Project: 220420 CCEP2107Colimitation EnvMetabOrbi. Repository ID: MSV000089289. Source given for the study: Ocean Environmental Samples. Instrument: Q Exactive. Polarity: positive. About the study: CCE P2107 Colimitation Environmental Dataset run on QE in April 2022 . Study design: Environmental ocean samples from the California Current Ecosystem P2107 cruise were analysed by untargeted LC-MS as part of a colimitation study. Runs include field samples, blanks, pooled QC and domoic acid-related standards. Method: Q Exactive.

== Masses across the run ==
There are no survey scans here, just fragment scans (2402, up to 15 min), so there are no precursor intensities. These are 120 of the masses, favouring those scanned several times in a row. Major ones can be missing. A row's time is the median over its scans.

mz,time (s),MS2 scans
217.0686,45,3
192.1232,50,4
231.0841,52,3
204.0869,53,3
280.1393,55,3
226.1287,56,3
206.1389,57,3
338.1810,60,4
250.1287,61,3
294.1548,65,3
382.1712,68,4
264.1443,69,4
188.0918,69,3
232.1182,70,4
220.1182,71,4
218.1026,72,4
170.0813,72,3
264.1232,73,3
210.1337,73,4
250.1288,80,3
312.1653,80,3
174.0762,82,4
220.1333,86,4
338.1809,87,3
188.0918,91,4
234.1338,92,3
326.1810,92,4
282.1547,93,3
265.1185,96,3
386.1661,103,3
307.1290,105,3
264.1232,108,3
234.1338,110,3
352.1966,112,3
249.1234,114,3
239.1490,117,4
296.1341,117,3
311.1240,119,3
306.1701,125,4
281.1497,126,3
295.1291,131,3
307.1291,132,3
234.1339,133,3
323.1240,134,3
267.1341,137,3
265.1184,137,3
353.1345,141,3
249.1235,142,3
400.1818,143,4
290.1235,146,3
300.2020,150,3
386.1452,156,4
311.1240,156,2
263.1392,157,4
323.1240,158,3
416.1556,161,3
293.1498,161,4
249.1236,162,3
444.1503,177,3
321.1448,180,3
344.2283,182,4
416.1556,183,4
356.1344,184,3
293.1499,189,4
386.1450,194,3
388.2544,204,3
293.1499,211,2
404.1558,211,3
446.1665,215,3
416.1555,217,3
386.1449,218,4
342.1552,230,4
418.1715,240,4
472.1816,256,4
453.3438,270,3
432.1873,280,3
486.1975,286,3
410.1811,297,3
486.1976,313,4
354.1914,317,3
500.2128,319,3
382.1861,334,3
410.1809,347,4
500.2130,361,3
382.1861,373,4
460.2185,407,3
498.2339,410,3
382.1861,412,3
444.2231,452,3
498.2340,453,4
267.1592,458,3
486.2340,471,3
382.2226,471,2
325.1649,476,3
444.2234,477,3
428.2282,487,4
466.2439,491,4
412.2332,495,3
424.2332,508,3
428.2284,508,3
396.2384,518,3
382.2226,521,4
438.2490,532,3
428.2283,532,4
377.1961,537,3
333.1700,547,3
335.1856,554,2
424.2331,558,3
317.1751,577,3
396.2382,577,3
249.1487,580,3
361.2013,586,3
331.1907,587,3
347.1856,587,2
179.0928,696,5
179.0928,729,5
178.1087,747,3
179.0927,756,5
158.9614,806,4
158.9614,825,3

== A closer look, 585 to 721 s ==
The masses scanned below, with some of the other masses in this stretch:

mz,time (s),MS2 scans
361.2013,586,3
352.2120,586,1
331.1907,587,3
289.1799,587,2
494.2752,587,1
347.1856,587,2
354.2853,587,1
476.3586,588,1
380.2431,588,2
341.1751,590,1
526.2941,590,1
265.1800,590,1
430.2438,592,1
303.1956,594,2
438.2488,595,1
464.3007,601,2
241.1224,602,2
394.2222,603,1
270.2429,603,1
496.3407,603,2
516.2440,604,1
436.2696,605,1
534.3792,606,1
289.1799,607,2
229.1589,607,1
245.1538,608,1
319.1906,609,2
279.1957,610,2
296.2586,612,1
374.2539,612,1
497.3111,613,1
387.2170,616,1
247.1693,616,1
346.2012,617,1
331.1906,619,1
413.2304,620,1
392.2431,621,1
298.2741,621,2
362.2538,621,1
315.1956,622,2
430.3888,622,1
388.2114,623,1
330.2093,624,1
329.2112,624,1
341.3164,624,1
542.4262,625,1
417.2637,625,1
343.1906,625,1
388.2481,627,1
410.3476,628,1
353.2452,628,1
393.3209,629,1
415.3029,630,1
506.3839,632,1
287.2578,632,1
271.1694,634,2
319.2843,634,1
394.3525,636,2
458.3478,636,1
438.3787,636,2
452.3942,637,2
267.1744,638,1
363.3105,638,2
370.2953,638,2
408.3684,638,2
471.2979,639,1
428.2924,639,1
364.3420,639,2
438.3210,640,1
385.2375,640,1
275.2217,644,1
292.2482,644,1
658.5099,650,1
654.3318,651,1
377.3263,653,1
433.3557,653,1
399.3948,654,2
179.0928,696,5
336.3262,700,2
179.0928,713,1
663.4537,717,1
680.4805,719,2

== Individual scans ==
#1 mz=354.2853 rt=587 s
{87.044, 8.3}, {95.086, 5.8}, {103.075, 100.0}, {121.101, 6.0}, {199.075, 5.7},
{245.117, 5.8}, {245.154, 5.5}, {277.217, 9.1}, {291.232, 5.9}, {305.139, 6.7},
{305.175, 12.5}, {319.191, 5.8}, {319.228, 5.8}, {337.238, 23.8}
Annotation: Best ion formula, uncertain: C17H40NO6+. The call may need more than this one scan.
Assigned peaks:
  m/z 87.044 C4H7O2+
  m/z 95.086 C7H11+
  m/z 103.075 C5H11O2+
  m/z 121.101 C9H13+
Chance of each structure for C17H36O6 [M+NH4]+:
  CCCCOCCOCCOCOCCOCCOCCCC: 30%
  CC(C)COCCOCCOCOCCOCCOCC(C)C: 8%
  something else: 62%

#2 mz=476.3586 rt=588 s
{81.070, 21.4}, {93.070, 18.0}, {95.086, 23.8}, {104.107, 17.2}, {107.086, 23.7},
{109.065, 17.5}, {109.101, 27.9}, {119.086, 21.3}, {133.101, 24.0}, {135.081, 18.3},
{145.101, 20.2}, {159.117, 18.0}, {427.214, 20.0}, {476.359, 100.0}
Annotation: Best ion formula, uncertain: C25H50NO7+. A better scan would help confirm this.
Assigned peaks:
  m/z 81.070 C6H9+
  m/z 93.070 C7H9+
  m/z 95.086 C7H11+
  m/z 104.107 C5H14NO+
  m/z 107.086 C8H11+
  m/z 109.065 C7H9O+
  m/z 109.101 C8H13+
  m/z 119.086 C9H11+
  m/z 133.101 C10H13+
  m/z 135.081 C9H11O+
  m/z 145.101 C11H13+
  m/z 159.117 C12H15+
  m/z 476.359 precursor
Chance of each structure for C25H49NO7 [M+H]+:
  CCCCCCCCCCCCCCC(=O)OCC(O)COC(OCC[N+](C)(C)C)C(=O)[O-]: 15%
  something else: 85%

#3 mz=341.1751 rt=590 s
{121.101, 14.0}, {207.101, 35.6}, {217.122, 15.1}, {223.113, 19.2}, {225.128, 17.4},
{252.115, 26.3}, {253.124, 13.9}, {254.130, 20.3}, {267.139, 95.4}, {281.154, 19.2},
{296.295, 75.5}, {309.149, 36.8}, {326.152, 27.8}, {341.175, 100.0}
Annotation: Composition C21H25O4+; not identified further.
Assigned peaks:
  m/z 121.101 C9H13+
  m/z 207.101 C12H15O3+
  m/z 217.122 C14H17O2+
  m/z 223.113 C16H15O+
  m/z 225.128 C16H17O+
  m/z 252.115 C17H16O2+•
  m/z 254.130 C17H18O2+•
  m/z 267.139 C18H19O2+ (loss of C3H6O2)
  m/z 281.154 C19H21O2+ (loss of C2H4O2)
  m/z 309.149 C20H21O3+ (loss of CH4O)
  m/z 326.152 C20H22O4+•
  m/z 341.175 precursor

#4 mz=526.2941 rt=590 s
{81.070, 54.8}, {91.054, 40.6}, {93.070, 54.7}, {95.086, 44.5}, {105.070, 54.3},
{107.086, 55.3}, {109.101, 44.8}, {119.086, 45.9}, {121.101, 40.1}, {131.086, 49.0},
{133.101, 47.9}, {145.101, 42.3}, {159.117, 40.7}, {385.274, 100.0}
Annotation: lysophosphatidylethanolamine; LPE 22:6; C27H44NO7P; [M+H]+.
Assigned peaks:
  m/z 81.070 C6H9+
  m/z 91.054 C7H7+
  m/z 93.070 C7H9+
  m/z 95.086 C7H11+
  m/z 105.070 C8H9+
  m/z 107.086 C8H11+
  m/z 109.101 C8H13+
  m/z 119.086 C9H11+
  m/z 121.101 C9H13+
  m/z 131.086 C10H11+
  m/z 133.101 C10H13+
  m/z 145.101 C11H13+
  m/z 159.117 C12H15+
  m/z 385.274 C25H37O3+

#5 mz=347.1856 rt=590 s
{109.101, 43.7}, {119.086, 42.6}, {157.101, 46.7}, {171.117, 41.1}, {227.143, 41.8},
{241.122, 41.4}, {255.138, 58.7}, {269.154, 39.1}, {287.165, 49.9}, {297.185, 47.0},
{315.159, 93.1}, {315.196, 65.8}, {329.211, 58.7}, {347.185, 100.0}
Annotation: Composition C20H27O5+; not identified further. A better scan would help confirm this.
Assigned peaks:
  m/z 109.101 C8H13+
  m/z 119.086 C9H11+
  m/z 157.101 C12H13+
  m/z 171.117 C13H15+
  m/z 227.143 C16H19O+
  m/z 241.122 C16H17O2+
  m/z 255.138 C17H19O2+ (loss of C3H8O3)
  m/z 269.154 C18H21O2+ (loss of C2H6O3)
  m/z 287.165 C18H23O3+ (loss of C2H4O2)
  m/z 315.159 C19H23O4+ (loss of CH4O)
  m/z 347.185 precursor

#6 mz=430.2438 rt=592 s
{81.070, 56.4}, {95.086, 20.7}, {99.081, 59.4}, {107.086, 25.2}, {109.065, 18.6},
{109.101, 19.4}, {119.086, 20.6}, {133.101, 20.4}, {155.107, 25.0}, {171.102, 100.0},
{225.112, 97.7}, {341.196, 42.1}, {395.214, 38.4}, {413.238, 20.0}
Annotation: Likely formula C21H32O8 ([M+NH4]+, ion C21H36NO8+).
Assigned peaks:
  m/z 81.070 C6H9+
  m/z 95.086 C7H11+
  m/z 99.081 C6H11O+
  m/z 107.086 C8H11+
  m/z 109.065 C7H9O+
  m/z 109.101 C8H13+
  m/z 119.086 C9H11+
  m/z 133.101 C10H13+
  m/z 155.107 C9H15O2+
  m/z 171.102 C9H15O3+
  m/z 225.112 C12H17O4+
  m/z 341.196 C18H29O6+ (loss of C3H7NO2)

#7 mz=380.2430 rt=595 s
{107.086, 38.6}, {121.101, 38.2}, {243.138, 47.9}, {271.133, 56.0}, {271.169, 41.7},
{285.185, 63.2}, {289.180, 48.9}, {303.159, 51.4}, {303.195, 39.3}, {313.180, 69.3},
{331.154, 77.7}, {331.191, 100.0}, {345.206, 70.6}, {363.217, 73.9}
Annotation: Likely formula C21H30O5 ([M+NH4]+, ion C21H34NO5+).
Assigned peaks:
  m/z 107.086 C8H11+
  m/z 121.101 C9H13+
  m/z 271.169 C18H23O2+
  m/z 285.185 C19H25O2+
  m/z 289.180 C18H25O3+ (loss of C3H9NO2)
  m/z 303.159 C18H23O4+
  m/z 303.195 C19H27O3+ (loss of C2H7NO2)
  m/z 313.180 C20H25O3+
  m/z 331.191 C20H27O4+
  m/z 345.206 C21H29O4+ (loss of H2O + NH3)
  m/z 363.217 C21H31O5+ (loss of NH3)
Chance of each structure for C21H30O5 [M+NH4]+:
  C=C1CCC2C(C)(C(=O)O)CCCC2(C)C1CCC1=CC(OC)OC1=O: 18%
  C=C1C2CCC3C(C2)(C(=O)OC2CCC(C)(C)C4C(OC)OCC243)C1O: 4%
  COC1C=C(CCC2(C)C(C(=O)O)CCC3(C)C(C)=CCCC32)C(=O)O1: 3%
  something else: 75%

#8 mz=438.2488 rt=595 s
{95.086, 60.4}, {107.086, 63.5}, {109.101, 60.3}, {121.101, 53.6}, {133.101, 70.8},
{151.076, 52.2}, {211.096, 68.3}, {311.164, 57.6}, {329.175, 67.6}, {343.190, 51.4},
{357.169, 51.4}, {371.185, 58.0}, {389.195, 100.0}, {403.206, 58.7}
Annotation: Likely formula C23H32O7 ([M+NH4]+, ion C23H36NO7+).
Assigned peaks:
  m/z 95.086 C7H11+
  m/z 107.086 C8H11+
  m/z 109.101 C8H13+
  m/z 121.101 C9H13+
  m/z 133.101 C10H13+
  m/z 151.076 C9H11O2+
  m/z 211.096 C11H15O4+
  m/z 311.164 C20H23O3+
  m/z 329.175 C20H25O4+
  m/z 343.190 C21H27O4+
  m/z 357.169 C21H25O5+
  m/z 371.185 C22H27O5+

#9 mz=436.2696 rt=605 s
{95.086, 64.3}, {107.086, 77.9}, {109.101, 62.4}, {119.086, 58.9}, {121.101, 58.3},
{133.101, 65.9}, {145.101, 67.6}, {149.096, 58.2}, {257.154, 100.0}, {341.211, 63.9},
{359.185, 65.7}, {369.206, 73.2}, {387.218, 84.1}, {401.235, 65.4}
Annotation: Likely formula C24H34O6 ([M+NH4]+, ion C24H38NO6+).
Assigned peaks:
  m/z 95.086 C7H11+
  m/z 107.086 C8H11+
  m/z 109.101 C8H13+
  m/z 119.086 C9H11+
  m/z 121.101 C9H13+
  m/z 133.101 C10H13+
  m/z 145.101 C11H13+
  m/z 149.096 C10H13O+
  m/z 257.154 C17H21O2+
  m/z 341.211 C22H29O3+
  m/z 359.185 C21H27O5+
  m/z 369.206 C23H29O4+
  m/z 387.218 C23H31O5+

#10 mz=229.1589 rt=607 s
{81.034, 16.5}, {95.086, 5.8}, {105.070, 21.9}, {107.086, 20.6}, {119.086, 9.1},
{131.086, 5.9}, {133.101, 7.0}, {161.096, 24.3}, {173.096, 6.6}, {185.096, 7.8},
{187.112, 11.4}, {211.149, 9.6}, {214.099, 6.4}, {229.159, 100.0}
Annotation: Composition C16H21O+; not identified further.
Assigned peaks:
  m/z 81.034 C5H5O+
  m/z 95.086 C7H11+
  m/z 105.070 C8H9+
  m/z 107.086 C8H11+
  m/z 119.086 C9H11+
  m/z 131.086 C10H11+ (loss of C6H10O)
  m/z 133.101 C10H13+ (loss of C6H8O)
  m/z 161.096 C11H13O+ (loss of C5H8)
  m/z 173.096 C12H13O+ (loss of C4H8)
  m/z 185.096 C13H13O+ (loss of C3H8)
  m/z 187.112 C13H15O+ (loss of C3H6)
  m/z 211.149 C16H19+ (loss of H2O)
  m/z 229.159 precursor

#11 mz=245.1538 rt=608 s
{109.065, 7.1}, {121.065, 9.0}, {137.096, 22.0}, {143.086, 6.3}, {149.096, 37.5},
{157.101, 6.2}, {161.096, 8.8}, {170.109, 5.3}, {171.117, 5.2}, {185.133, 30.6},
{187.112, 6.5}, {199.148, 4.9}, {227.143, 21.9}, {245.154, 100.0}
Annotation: Composition C16H21O2+; not identified further.
Assigned peaks:
  m/z 109.065 C7H9O+
  m/z 121.065 C8H9O+
  m/z 137.096 C9H13O+
  m/z 143.086 C11H11+
  m/z 149.096 C10H13O+ (loss of C6H8O)
  m/z 157.101 C12H13+ (loss of C4H8O2)
  m/z 161.096 C11H13O+ (loss of C5H8O)
  m/z 170.109 C13H14+•
  m/z 171.117 C13H15+ (loss of C3H6O2)
  m/z 185.133 C14H17+ (loss of C2H4O2)
  m/z 187.112 C13H15O+ (loss of C3H6O)
  m/z 199.148 C15H19+ (loss of CH2O2)
  m/z 227.143 C16H19O+ (loss of H2O)
  m/z 245.154 precursor

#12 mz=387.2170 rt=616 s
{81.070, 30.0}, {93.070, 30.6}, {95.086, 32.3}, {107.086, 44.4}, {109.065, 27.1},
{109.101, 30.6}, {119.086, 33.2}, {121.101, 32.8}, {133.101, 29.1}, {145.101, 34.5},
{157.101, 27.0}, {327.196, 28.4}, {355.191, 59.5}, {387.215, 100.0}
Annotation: Composition C23H31O5+; not identified further.
Assigned peaks:
  m/z 81.070 C6H9+
  m/z 93.070 C7H9+
  m/z 95.086 C7H11+
  m/z 107.086 C8H11+
  m/z 109.065 C7H9O+
  m/z 109.101 C8H13+
  m/z 119.086 C9H11+
  m/z 121.101 C9H13+
  m/z 133.101 C10H13+
  m/z 145.101 C11H13+
  m/z 157.101 C12H13+
  m/z 327.196 C21H27O3+ (loss of C2H4O2)
  m/z 355.191 C22H27O4+ (loss of CH4O)
  m/z 387.215 precursor

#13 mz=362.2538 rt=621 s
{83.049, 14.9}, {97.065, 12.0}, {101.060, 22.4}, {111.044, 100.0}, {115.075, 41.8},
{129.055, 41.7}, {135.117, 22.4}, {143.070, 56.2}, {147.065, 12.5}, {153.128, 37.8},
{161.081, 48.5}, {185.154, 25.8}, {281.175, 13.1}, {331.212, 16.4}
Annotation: Likely formula C18H32O6 ([M+NH4]+, ion C18H36NO6+).
Assigned peaks:
  m/z 83.049 C5H7O+
  m/z 97.065 C6H9O+
  m/z 101.060 C5H9O2+
  m/z 111.044 C6H7O2+
  m/z 115.075 C6H11O2+
  m/z 129.055 C6H9O3+
  m/z 135.117 C10H15+
  m/z 143.070 C7H11O3+
  m/z 147.065 C6H11O4+
  m/z 153.128 C10H17O+
  m/z 161.081 C7H13O4+
  m/z 185.154 C11H21O2+
  m/z 281.175 C16H25O4+
  m/z 331.212 C17H31O6+ (loss of CH5N)

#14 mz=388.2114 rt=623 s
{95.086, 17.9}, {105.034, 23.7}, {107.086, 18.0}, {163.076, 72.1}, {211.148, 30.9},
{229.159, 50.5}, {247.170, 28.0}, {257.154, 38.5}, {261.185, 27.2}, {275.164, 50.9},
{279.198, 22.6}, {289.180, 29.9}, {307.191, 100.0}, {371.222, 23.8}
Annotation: Composition C22H30NO5+; not identified further.
Assigned peaks:
  m/z 95.086 C7H11+
  m/z 105.034 C7H5O+
  m/z 107.086 C8H11+
  m/z 163.076 C10H11O2+
  m/z 211.148 C16H19+
  m/z 229.159 C16H21O+
  m/z 247.170 C16H23O2+
  m/z 257.154 C17H21O2+
  m/z 261.185 C17H25O2+
  m/z 275.164 C17H23O3+
  m/z 279.198 C20H25N+•
  m/z 289.180 C18H25O3+ (loss of C4H5NO2)
  m/z 307.191 C18H27O4+ (loss of C4H3NO)

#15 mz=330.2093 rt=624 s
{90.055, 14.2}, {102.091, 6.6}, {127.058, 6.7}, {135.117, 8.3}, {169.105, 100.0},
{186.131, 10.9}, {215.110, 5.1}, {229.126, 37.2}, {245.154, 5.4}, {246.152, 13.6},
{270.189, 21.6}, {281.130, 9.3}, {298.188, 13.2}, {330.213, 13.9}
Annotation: Likely formula C17H31NO3S ([M+H]+, ion C17H32NO3S+).
Assigned peaks:
  m/z 90.055 C3H8NO2+
  m/z 102.091 C5H12NO+
  m/z 127.058 C7H11S+
  m/z 135.117 C10H15+
  m/z 169.105 C10H17S+
  m/z 186.131 C10H20NS+
  m/z 215.110 C11H19O2S+
  m/z 229.126 C12H21O2S+
  m/z 246.152 C12H24NO2S+ (loss of C5H8O)
  m/z 270.189 C15H28NOS+ (loss of C2H4O2)
  m/z 330.213 precursor

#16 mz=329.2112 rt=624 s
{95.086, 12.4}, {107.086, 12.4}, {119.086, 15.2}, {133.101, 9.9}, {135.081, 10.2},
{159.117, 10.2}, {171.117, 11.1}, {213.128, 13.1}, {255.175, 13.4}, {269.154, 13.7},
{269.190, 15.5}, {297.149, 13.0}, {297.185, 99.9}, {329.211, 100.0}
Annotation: Composition C21H29O3+; not identified further.
Assigned peaks:
  m/z 95.086 C7H11+
  m/z 107.086 C8H11+
  m/z 119.086 C9H11+
  m/z 133.101 C10H13+
  m/z 135.081 C9H11O+
  m/z 159.117 C12H15+
  m/z 171.117 C13H15+
  m/z 213.128 C15H17O+
  m/z 255.175 C18H23O+ (loss of C3H6O2)
  m/z 269.154 C18H21O2+ (loss of C3H8O)
  m/z 269.190 C19H25O+ (loss of C2H4O2)
  m/z 297.185 C20H25O2+ (loss of CH4O)
  m/z 329.211 precursor

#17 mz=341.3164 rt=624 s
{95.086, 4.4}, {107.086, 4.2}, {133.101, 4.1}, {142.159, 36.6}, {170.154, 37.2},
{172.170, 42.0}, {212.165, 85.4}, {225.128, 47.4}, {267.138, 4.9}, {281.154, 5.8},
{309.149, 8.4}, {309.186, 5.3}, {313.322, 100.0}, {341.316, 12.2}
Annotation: Likely formula C20H40N2O2 ([M+H]+, ion C20H41N2O2+).
Assigned peaks:
  m/z 95.086 C7H11+
  m/z 107.086 C8H11+
  m/z 133.101 C10H13+
  m/z 142.159 C9H20N+
  m/z 170.154 C10H20NO+
  m/z 172.170 C10H22NO+
  m/z 212.165 C12H22NO2+
  m/z 313.322 C19H41N2O+ (loss of CO)
  m/z 341.316 precursor

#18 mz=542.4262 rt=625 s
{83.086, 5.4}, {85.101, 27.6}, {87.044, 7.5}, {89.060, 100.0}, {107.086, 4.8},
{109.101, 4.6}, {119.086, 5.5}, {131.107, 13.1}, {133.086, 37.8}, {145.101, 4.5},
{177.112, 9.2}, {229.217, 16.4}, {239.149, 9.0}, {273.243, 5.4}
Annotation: Likely formula C27H56O9 ([M+NH4]+, ion C27H60NO9+).
Assigned peaks:
  m/z 83.086 C6H11+
  m/z 85.101 C6H13+
  m/z 87.044 C4H7O2+
  m/z 89.060 C4H9O2+
  m/z 107.086 C8H11+
  m/z 109.101 C8H13+
  m/z 119.086 C9H11+
  m/z 131.107 C7H15O2+
  m/z 133.086 C6H13O3+
  m/z 145.101 C11H13+
  m/z 177.112 C8H17O4+
  m/z 229.217 C14H29O2+
  m/z 239.149 C10H23O6+
  m/z 273.243 C16H33O3+

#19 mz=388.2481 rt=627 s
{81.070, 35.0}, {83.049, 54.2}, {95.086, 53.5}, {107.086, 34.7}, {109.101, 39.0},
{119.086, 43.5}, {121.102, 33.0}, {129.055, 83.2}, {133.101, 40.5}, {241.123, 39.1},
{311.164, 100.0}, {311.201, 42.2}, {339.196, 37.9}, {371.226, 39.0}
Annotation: Best ion formula, uncertain: C23H34NO4+.
Assigned peaks:
  m/z 81.070 C6H9+
  m/z 83.049 C5H7O+
  m/z 95.086 C7H11+
  m/z 107.086 C8H11+
  m/z 109.101 C8H13+
  m/z 119.086 C9H11+
  m/z 121.102 C9H13+
  m/z 129.055 C6H9O3+
  m/z 133.101 C10H13+
  m/z 241.123 C16H17O2+
  m/z 311.164 C20H23O3+
  m/z 311.201 C21H27O2+ (loss of C2H7NO2)
  m/z 339.196 C22H27O3+

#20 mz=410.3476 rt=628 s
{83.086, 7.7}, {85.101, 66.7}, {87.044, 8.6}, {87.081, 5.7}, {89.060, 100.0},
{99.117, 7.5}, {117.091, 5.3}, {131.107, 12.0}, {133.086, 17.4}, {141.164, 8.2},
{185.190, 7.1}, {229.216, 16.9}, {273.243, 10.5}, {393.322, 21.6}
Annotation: [M+NH4]+ of C21H44O6; a weak lead is 2-[2-[2-[2-(2-undecoxyethoxy)ethoxy]ethoxy]ethoxy]ethanol, CCCCCCCCCCCOCCOCCOCCOCCOCCO or something close to it. Likely class: Organooxygen compounds.
Assigned peaks:
  m/z 83.086 C6H11+
  m/z 85.101 C6H13+
  m/z 87.044 C4H7O2+
  m/z 87.081 C5H11O+
  m/z 99.117 C7H15+
  m/z 117.091 C6H13O2+
  m/z 131.107 C7H15O2+
  m/z 141.164 C10H21+
  m/z 185.190 C12H25O+
  m/z 393.322 C21H45O6+ (loss of NH3)

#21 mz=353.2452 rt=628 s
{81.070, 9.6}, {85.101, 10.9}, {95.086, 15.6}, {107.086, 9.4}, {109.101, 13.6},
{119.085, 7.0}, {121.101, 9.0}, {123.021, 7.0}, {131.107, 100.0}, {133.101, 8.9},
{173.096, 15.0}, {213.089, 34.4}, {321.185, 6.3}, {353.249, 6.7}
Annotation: Fragments with one fitting formula: 133.101 C10H13+, 131.107 C7H15O2+, 121.101 C9H13+, 119.085 C9H11+, 109.101 C8H13+, 107.086 C8H11+, 95.086 C7H11+, 85.101 C6H13+, 81.070 C6H9+. Formula candidates: C17H38O5P+ 0.15.

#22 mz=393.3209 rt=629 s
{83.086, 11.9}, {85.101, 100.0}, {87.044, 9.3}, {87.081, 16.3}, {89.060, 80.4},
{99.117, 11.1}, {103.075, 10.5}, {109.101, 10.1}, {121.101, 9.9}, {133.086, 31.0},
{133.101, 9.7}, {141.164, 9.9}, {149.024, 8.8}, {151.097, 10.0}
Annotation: Elutes with scan 20, and the two masses fit one molecule, C21H44O6, as [M+NH4]+ there and [M+H]+ here. That would make the ion C21H45O6+.
Assigned peaks:
  m/z 83.086 C6H11+
  m/z 85.101 C6H13+
  m/z 87.044 C4H7O2+
  m/z 87.081 C5H11O+
  m/z 99.117 C7H15+
  m/z 103.075 C5H11O2+
  m/z 109.101 C8H13+
  m/z 121.101 C9H13+
  m/z 133.101 C10H13+
  m/z 141.164 C10H21+
  m/z 151.097 C6H15O4+

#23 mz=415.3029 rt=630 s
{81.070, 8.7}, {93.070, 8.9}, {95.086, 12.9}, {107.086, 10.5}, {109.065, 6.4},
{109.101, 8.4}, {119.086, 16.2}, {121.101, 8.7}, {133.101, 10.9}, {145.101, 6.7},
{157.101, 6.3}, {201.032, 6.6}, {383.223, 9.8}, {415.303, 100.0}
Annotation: Elutes with scan 20, and the two masses fit one molecule, C21H44O6, as [M+NH4]+ there and [M+Na]+ here. The ion is then C21H44NaO6+.
Assigned peaks:
  m/z 81.070 C6H9+
  m/z 93.070 C7H9+
  m/z 95.086 C7H11+
  m/z 107.086 C8H11+
  m/z 109.065 C7H9O+
  m/z 109.101 C8H13+
  m/z 119.086 C9H11+
  m/z 121.101 C9H13+
  m/z 133.101 C10H13+
  m/z 145.101 C11H13+
  m/z 157.101 C12H13+
  m/z 415.303 precursor

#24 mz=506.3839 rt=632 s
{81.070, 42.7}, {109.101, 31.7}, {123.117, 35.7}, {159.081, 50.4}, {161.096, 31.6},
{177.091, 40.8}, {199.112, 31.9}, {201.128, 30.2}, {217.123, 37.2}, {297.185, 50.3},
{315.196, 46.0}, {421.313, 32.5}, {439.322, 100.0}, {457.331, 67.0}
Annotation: Likely formula C30H48O5 ([M+NH4]+, ion C30H52NO5+).
Assigned peaks:
  m/z 81.070 C6H9+
  m/z 109.101 C8H13+
  m/z 123.117 C9H15+
  m/z 159.081 C11H11O+
  m/z 161.096 C11H13O+
  m/z 177.091 C11H13O2+
  m/z 199.112 C14H15O+
  m/z 201.128 C14H17O+
  m/z 217.123 C14H17O2+
  m/z 439.322 C29H43O3+
  m/z 457.331 C29H45O4+

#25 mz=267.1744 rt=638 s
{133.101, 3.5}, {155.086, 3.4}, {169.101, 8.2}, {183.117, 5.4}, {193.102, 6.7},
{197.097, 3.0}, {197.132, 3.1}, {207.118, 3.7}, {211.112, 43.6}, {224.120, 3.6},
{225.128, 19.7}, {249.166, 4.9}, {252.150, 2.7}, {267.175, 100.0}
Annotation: Composition C19H23O+; not identified further.
Assigned peaks:
  m/z 133.101 C10H13+
  m/z 155.086 C12H11+
  m/z 169.101 C13H13+ (loss of C6H10O)
  m/z 183.117 C14H15+ (loss of C5H8O)
  m/z 193.102 C15H13+ (loss of C4H10O)
  m/z 197.097 C14H13O+ (loss of C5H10)
  m/z 197.132 C15H17+ (loss of C4H6O)
  m/z 207.118 C16H15+ (loss of C3H8O)
  m/z 211.112 C15H15O+ (loss of C4H8)
  m/z 225.128 C16H17O+ (loss of C3H6)
  m/z 267.175 precursor

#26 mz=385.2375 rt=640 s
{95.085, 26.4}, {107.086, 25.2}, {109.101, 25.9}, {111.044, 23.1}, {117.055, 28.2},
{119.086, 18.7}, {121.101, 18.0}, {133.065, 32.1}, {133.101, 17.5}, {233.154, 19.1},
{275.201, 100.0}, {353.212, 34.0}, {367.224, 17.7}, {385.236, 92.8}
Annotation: Composition C24H33O4+; not identified further.
Assigned peaks:
  m/z 95.085 C7H11+
  m/z 107.086 C8H11+
  m/z 109.101 C8H13+
  m/z 111.044 C6H7O2+
  m/z 117.055 C5H9O3+
  m/z 119.086 C9H11+
  m/z 121.101 C9H13+
  m/z 133.065 C9H9O+
  m/z 133.101 C10H13+
  m/z 233.154 C15H21O2+
  m/z 275.201 C18H27O2+
  m/z 353.212 C23H29O3+ (loss of CH4O)
  m/z 385.236 precursor

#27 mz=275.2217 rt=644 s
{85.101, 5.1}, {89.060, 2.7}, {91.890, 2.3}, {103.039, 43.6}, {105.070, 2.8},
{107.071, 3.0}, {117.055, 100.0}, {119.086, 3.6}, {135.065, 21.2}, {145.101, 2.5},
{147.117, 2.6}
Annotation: Likely formula C15H30O4 ([M+H]+, ion C15H31O4+).
Assigned peaks:
  m/z 85.101 C6H13+
  m/z 103.039 C4H7O3+
  m/z 117.055 C5H9O3+
  m/z 135.065 C5H11O4+

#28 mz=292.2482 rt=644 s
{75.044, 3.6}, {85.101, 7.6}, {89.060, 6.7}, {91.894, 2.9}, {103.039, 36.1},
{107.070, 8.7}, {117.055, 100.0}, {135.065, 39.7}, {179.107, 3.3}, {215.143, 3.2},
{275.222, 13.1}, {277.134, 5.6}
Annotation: Elutes with scan 27, and together they fit one molecule, C15H30O4, as [M+H]+ there and [M+NH4]+ here. So this ion is probably C15H34NO4+.
Assigned peaks:
  m/z 85.101 C6H13+
  m/z 103.039 C4H7O3+
  m/z 107.070 C4H11O3+
  m/z 117.055 C5H9O3+
  m/z 135.065 C5H11O4+
  m/z 275.222 C15H31O4+ (loss of NH3)
Chance of each structure for C15H30O4 [M+NH4]+:
  methyl 2-(2-decoxyethoxy)acetate, CCCCCCCCCCOCCOCC(=O)OC: 12%
  something else: 88%

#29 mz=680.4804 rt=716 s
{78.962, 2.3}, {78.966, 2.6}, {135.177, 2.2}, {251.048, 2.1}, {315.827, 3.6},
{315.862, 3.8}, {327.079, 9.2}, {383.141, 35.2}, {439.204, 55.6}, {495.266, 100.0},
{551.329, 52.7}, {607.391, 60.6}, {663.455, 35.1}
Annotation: Likely Tris(2,4-di-tert-butylphenyl)phosphate, CC(C)(C)c1ccc(OP(=O)(Oc2ccc(C(C)(C)C)cc2C(C)(C)C)Oc2ccc(C(C)(C)C)cc2C(C)(C)C)c(C(C)(C)C)c1 (C42H63O4P, [M+NH4]+). Likely class: Organic phosphoric acids and derivatives.
Assigned peaks:
  m/z 327.079 C18H16O4P+
  m/z 383.141 C22H24O4P+
  m/z 439.204 C26H32O4P+
  m/z 495.266 C30H40O4P+
  m/z 551.329 C34H48O4P+
  m/z 607.391 C38H56O4P+ (loss of C4H11N)
  m/z 663.455 C42H64O4P+ (loss of NH3)
Chance of each structure for C42H63O4P [M+NH4]+:
  Tris(2,4-di-tert-butylphenyl)phosphate, CC(C)(C)c1ccc(OP(=O)(Oc2ccc(C(C)(C)C)cc2C(C)(C)C)Oc2ccc(C(C)(C)C)cc2C(C)(C)C)c(C(C)(C)C)c1: 84%
  something else: 16%

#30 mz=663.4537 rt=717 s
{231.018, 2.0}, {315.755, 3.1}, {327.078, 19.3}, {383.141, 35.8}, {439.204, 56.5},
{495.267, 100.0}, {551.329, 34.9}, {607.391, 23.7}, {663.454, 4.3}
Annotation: Appears at about the same time as scan 29, and the two masses fit one molecule, C42H63O4P, as [M+NH4]+ there and [M+H]+ here. That would make the ion C42H64O4P+.
Assigned peaks:
  m/z 327.078 C18H16O4P+
  m/z 383.141 C22H24O4P+
  m/z 439.204 C26H32O4P+
  m/z 495.267 C30H40O4P+
  m/z 551.329 C34H48O4P+
  m/z 607.391 C38H56O4P+ (loss of C4H8)
  m/z 663.454 precursor

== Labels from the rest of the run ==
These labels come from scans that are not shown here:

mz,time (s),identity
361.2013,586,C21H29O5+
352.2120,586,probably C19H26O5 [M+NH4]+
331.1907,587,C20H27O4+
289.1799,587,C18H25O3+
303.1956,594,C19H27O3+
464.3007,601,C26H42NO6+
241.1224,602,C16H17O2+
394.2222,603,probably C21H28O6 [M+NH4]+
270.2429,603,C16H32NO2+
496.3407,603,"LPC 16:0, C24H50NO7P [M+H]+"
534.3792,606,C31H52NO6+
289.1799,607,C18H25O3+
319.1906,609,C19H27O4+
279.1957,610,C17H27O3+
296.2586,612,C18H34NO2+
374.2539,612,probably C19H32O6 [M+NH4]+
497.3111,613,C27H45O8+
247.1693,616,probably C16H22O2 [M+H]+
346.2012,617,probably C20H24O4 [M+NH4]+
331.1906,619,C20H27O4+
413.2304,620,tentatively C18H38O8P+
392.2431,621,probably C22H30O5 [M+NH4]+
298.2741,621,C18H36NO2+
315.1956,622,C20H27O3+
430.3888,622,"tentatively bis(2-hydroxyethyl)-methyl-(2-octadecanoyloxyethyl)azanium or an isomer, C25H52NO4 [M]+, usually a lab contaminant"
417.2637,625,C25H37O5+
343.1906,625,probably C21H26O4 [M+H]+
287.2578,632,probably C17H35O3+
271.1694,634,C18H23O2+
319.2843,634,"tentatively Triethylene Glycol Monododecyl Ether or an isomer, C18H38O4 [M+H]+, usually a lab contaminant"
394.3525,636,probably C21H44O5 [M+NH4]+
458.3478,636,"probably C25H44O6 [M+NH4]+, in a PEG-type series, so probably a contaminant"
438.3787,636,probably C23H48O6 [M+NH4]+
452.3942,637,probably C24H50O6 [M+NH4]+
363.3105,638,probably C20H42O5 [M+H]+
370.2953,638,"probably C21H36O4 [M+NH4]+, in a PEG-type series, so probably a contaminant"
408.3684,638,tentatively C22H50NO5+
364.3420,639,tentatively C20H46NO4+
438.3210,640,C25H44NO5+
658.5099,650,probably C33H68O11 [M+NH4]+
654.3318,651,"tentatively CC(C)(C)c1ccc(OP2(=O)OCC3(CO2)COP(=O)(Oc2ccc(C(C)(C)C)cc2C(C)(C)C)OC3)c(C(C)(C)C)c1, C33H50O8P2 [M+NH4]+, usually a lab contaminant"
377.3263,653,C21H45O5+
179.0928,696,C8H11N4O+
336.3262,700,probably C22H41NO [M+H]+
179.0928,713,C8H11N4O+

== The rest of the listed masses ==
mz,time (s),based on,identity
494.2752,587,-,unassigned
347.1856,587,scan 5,probably C20H27O5+
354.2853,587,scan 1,tentatively C17H40NO6+
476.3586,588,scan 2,tentatively C25H50NO7+
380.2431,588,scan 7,probably C21H30O5 [M+NH4]+
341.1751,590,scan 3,C21H25O4+
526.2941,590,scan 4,"LPE 22:6, C27H44NO7P [M+H]+"
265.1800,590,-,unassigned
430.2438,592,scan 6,probably C21H32O8 [M+NH4]+
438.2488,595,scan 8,probably C23H32O7 [M+NH4]+
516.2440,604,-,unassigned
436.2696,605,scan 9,probably C24H34O6 [M+NH4]+
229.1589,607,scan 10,C16H21O+
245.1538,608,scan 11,C16H21O2+
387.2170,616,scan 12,C23H31O5+
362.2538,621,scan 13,probably C18H32O6 [M+NH4]+
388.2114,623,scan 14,C22H30NO5+
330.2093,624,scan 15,probably C17H31NO3S [M+H]+
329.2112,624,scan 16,C21H29O3+
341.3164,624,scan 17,probably C20H40N2O2 [M+H]+
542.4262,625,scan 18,probably C27H56O9 [M+NH4]+
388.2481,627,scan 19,tentatively C23H34NO4+
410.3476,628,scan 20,"tentatively 2-[2-[2-[2-(2-undecoxyethoxy)ethoxy]ethoxy]ethoxy]ethanol or an isomer, C21H44O6 [M+NH4]+, usually a lab contaminant"
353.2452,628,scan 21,unassigned
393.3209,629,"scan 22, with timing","probably [M+H]+ of the molecule that gives 410.3476 (C21H44O6), usually a lab contaminant"
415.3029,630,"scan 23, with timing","probably [M+Na]+ of the molecule that gives 410.3476 (C21H44O6), usually a lab contaminant"
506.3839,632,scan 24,probably C30H48O5 [M+NH4]+
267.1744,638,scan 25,C19H23O+
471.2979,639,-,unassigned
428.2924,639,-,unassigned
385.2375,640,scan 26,C24H33O4+
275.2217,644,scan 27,probably C15H30O4 [M+H]+
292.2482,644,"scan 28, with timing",probably [M+NH4]+ of the molecule that gives 275.2217 (C15H30O4)
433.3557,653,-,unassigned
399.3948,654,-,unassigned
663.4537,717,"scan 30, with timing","probably [M+H]+ of the molecule that gives 680.4805 (likely Tris(2,4-di-tert-butylphenyl)phosphate), usually a lab contaminant"
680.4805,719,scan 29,"likely Tris(2,4-di-tert-butylphenyl)phosphate, C42H63O4P [M+NH4]+, usually a lab contaminant"

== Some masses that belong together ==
- At 628 s, 3 masses probably come from one molecule, tentatively 2-[2-[2-[2-(2-undecoxyethoxy)ethoxy]ethoxy]ethoxy]ethanol or an isomer (C21H44O6), usually a lab contaminant: 410.3476 [M+NH4]+, 393.3209 [M+H]+ and 415.3029 [M+Na]+.
- At 644 s, 2 masses probably come from one molecule, C15H30O4: 275.2217 [M+H]+ and 292.2482 [M+NH4]+.
- At 719 s, 2 masses probably come from one molecule, likely Tris(2,4-di-tert-butylphenyl)phosphate (C42H63O4P), usually a lab contaminant: 680.4805 [M+NH4]+ and 663.4537 [M+H]+.